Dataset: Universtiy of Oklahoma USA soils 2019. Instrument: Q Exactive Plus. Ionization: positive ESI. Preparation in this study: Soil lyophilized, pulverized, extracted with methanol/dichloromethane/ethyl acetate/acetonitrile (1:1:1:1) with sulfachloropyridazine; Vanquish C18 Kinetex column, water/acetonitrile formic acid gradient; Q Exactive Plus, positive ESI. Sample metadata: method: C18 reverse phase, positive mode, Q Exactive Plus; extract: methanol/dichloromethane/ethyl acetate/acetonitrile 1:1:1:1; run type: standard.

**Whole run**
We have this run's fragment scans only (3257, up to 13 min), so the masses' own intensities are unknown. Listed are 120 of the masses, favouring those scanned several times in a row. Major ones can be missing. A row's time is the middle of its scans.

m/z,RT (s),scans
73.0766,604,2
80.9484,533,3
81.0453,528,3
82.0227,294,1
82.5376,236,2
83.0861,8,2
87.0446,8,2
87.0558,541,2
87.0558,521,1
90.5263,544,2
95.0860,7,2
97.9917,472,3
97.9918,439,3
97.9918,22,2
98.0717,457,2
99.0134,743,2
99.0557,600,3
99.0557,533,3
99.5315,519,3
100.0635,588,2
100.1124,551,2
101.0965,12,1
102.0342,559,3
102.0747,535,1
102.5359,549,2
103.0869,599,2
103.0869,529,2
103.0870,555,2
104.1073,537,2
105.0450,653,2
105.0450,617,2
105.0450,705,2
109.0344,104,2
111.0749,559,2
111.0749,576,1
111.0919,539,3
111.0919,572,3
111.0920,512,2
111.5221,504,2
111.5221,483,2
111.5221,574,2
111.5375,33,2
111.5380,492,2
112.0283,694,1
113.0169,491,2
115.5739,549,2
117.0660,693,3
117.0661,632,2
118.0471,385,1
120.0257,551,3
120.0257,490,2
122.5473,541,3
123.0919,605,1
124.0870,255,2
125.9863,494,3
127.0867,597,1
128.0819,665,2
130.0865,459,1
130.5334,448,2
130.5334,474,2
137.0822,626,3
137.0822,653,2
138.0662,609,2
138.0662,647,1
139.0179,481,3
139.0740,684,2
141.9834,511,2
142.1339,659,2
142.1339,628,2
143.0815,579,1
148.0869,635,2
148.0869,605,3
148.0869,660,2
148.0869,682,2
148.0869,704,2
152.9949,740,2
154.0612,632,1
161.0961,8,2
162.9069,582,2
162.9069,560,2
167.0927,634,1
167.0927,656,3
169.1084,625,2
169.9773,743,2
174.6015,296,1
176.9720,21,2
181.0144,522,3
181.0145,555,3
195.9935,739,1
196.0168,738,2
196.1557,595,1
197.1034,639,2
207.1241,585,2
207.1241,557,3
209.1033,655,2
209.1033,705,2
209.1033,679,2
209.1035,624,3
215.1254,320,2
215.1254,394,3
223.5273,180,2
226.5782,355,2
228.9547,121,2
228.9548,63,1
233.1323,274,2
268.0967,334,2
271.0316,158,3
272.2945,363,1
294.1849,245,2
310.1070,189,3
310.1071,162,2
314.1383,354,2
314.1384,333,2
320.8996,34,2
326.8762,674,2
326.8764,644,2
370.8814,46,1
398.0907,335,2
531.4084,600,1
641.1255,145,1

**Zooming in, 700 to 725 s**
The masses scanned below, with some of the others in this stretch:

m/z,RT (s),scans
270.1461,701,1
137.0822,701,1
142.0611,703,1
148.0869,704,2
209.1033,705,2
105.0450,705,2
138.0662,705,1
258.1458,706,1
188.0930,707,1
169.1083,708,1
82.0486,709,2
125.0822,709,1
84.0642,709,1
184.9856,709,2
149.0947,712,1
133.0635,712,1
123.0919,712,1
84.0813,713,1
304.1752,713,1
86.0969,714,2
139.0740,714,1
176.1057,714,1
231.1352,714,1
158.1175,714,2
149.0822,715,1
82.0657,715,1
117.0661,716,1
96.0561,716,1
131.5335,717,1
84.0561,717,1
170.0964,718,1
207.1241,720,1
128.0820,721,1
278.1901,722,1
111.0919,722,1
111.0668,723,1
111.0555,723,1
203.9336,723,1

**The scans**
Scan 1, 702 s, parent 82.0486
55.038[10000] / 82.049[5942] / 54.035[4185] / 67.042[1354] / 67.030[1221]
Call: Neutral losses: HCN to 55.038. Formula: undetermined. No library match.

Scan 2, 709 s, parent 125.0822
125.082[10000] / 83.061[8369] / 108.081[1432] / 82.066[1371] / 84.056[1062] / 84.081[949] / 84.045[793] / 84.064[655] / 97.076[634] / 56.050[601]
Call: Candidate ion formulas, none certain: C5H9N4+ 0.70. The first would be C5H8N4 as [M+H]+. Assuming C5H9N4+: assigned product ions: 84.056 C3H6N3+, 83.061 C4H7N2+, 56.050 C3H6N+. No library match.

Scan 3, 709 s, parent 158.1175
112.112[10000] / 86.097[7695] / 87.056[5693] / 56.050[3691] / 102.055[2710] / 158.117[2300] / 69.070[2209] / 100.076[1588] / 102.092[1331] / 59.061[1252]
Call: Neutral losses: CH2O2 to 112.112, C4H8 to 102.055. Fragments: 112.112 C7H14N+, 102.055 C4H8NO2+, 86.097 C5H12N+, 56.050 C3H6N+. C8H16NO2+; most likely C8H15NO2 as [M+H]+. No structure assigned.
Chance of each structure for C8H15NO2 [M+H]+:
2-(ethenylamino)-4-methylpentanoic acid, C=CNC(CC(C)C)C(=O)O 13%
2-methyl-4-(2-methylpropyl)-1,3-oxazolidin-5-one, CC(C)CC1NC(C)OC1=O 4%
not listed 83%

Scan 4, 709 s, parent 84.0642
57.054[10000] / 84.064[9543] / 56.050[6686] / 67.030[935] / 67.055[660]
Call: Neutral losses: HCN to 57.054. Formula: undetermined. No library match.

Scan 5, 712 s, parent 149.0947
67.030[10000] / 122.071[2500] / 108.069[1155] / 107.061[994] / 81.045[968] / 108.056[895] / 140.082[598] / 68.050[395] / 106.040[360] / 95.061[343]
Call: Low-mass fragments fit 122.071 C6H8N3+, 107.061 C6H7N2+, 81.045 C4H5N2+. Formula: undetermined. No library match.

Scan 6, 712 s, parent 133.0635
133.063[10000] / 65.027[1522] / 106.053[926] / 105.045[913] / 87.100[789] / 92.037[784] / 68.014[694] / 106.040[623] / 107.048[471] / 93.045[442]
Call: Neutral losses: HCN to 106.053. Low-mass fragments fit 106.040 C5H4N3+, 105.045 C6H5N2+, 93.045 C5H5N2+. Formula: undetermined. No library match.

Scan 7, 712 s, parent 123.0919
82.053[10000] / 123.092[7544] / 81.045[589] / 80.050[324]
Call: C7H11N2+; most likely C7H10N2 as [M+H]+. No structure assigned.
Chance of each structure for C7H10N2 [M+H]+:
N-prop-2-enyl-1H-pyrrol-2-amine, C=CCNc1ccc[nH]1 13%
N-prop-2-enyl-1H-pyrrol-3-amine, C=CCNc1cc[nH]c1 11%
N-prop-2-enylpyrrol-1-amine, C=CCNn1cccc1 4%
not listed 72%

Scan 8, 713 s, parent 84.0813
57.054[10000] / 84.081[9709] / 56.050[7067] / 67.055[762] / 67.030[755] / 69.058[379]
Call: Neutral losses: C2H4 to 56.050. Low-mass fragments fit 67.055 C5H7+. Formula: undetermined. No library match.

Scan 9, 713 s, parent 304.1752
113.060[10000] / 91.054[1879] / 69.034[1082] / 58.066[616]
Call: Fragment formulas: 113.060 C6H9O2+, 91.054 C7H7+. [M+NH4]+ of C14H22O6, probably C=C(C)C(=O)OCCOCCOCCOC(=O)C(=C)C.
Chance of each structure for C14H22O6 [M+NH4]+:
C=C(C)C(=O)OCCOCCOCCOC(=O)C(=C)C 75%
not listed 25%

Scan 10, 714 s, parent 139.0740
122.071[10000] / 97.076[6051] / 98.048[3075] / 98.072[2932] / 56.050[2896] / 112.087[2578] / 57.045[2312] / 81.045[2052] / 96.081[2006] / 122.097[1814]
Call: Low-mass fragments fit 122.071 C6H8N3+, 98.072 C4H8N3+, 97.076 C5H9N2+, 81.045 C4H5N2+. Formula: undetermined. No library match.

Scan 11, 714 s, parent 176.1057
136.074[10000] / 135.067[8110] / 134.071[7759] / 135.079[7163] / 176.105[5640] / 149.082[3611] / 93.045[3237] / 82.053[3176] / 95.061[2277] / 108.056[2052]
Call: Low-mass fragments fit 135.067 C6H7N4+, 134.071 C7H8N3+, 108.056 C5H6N3+. Formula: undetermined. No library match.

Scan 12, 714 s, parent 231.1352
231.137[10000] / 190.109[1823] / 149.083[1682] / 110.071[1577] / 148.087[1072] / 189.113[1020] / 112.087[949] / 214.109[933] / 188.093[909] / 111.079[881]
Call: Neutral losses: NH3 to 214.109. Candidate ion formulas, none certain: C11H15N6+ 0.73. Assuming C11H15N6+: assigned ions: 190.109 C9H12N5+, 189.113 C10H13N4+, 149.083 C7H9N4+, 148.087 C8H10N3+, 112.087 C5H10N3+, 110.071 C5H8N3+. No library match.

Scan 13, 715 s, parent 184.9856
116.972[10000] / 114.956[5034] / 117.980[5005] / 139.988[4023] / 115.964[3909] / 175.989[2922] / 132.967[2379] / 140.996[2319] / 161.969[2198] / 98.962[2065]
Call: Likely inorganic or metal-containing ion.

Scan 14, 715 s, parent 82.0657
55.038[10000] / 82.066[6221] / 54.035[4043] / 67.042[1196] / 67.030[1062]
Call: Neutral losses: C2H4 to 54.035. C5H8N+; most likely C5H7N as [M+H]+. No structure assigned.

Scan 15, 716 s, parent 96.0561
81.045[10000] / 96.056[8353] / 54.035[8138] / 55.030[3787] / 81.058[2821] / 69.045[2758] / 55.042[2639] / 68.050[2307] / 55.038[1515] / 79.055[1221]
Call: Neutral losses: HCN to 69.045. Assigned product ions: 69.045 C3H5N2+, 55.030 C2H3N2+, 54.035 C3H4N+. Tentative composition C4H6N3+.

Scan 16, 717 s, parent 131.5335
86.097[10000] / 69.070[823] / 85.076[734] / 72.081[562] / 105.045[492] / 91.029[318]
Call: Formula: undetermined. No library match.

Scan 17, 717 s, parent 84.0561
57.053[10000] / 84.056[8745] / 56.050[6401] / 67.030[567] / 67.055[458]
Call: Low-mass fragments fit 67.030 C3H3N2+, 56.050 C3H6N+. Formula: undetermined. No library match.

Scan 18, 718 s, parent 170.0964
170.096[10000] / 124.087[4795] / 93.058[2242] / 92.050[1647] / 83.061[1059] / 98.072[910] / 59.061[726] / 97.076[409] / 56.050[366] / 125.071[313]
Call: Neutral losses: C6H6 to 92.050. Assigned ions: 92.050 C6H6N+, 56.050 C3H6N+. The ion is C12H12N+.

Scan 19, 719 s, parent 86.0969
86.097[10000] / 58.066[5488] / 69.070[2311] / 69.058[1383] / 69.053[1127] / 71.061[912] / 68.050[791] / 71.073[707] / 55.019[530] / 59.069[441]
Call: Neutral losses: NH3 to 69.070, C2H4 to 58.066. Low-mass fragments fit 69.070 C5H9+. Formula: undetermined. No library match.

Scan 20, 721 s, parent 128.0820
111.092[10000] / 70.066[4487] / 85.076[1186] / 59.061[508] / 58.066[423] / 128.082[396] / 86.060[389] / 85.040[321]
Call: Neutral losses: HNCO to 85.076. Peaks explained: 85.076 C4H9N2+, 70.066 C4H8N+, 59.061 C2H7N2+, 58.066 C3H8N+. Tentative composition C5H10N3O+. Much of the strong signal is not assigned to this ion.

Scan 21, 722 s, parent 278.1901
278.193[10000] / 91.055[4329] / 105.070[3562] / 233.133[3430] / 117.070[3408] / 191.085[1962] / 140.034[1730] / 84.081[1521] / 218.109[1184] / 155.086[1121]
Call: Neutral losses: C2H7N to 233.133. Candidate ion formulas, none certain: C20H24N+ 0.94. The first would be C20H23N as [M+H]+. Assuming C20H24N+: fragments: 105.070 C8H9+, 91.055 C7H7+. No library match.

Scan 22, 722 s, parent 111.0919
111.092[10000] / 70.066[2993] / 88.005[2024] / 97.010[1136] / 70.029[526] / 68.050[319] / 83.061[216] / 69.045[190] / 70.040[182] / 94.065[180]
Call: Assigned ions: 70.066 C4H8N+, 68.050 C4H6N+. The ion is C6H11N2+.

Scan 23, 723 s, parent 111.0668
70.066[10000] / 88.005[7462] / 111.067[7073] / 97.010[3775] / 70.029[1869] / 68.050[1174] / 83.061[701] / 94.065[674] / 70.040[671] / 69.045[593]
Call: Tentative composition C4H7N4+. May be an in-source fragment.

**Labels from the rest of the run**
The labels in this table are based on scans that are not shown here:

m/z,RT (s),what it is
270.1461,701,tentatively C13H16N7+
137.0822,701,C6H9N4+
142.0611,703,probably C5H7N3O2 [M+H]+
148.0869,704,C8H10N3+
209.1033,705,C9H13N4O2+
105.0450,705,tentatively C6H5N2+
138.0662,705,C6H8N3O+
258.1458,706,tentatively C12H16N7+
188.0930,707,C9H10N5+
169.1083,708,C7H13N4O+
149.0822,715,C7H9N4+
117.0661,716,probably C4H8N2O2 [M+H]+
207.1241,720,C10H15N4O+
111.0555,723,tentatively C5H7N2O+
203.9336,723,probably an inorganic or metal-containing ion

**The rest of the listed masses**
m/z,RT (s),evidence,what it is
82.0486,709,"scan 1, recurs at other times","unknown (perhaps background, or a peak's tail)"
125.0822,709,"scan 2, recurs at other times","unknown (perhaps background, or a peak's tail)"
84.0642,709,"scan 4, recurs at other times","unknown (perhaps background, or a peak's tail)"
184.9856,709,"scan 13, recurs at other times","probably an inorganic or metal-containing ion (perhaps background, or a peak's tail)"
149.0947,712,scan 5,unknown
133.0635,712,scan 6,unknown
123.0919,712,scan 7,probably C7H10N2 [M+H]+
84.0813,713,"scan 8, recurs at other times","unknown (perhaps background, or a peak's tail)"
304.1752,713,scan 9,"likely C=C(C)C(=O)OCCOCCOCCOC(=O)C(=C)C, C14H22O6 [M+NH4]+, usually a lab contaminant"
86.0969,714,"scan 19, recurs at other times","unknown (perhaps background, or a peak's tail)"
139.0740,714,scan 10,unknown
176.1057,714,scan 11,unknown
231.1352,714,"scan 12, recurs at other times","unknown (perhaps background, or a peak's tail)"
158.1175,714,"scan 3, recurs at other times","probably C8H15NO2 [M+H]+ (perhaps background, or a peak's tail)"
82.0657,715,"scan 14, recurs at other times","probably C5H7N [M+H]+ (perhaps background, or a peak's tail)"
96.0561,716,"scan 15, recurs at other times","tentatively C4H6N3+ (perhaps background, or a peak's tail)"
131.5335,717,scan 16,unknown
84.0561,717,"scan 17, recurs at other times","unknown (perhaps background, or a peak's tail)"
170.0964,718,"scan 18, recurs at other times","probably C12H12N+ (perhaps background, or a peak's tail)"
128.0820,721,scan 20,tentatively C5H10N3O+ (the spectrum may be mixed)
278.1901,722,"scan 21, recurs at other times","unknown (perhaps background, or a peak's tail)"
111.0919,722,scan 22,probably C6H11N2+
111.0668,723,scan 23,tentatively C4H7N4+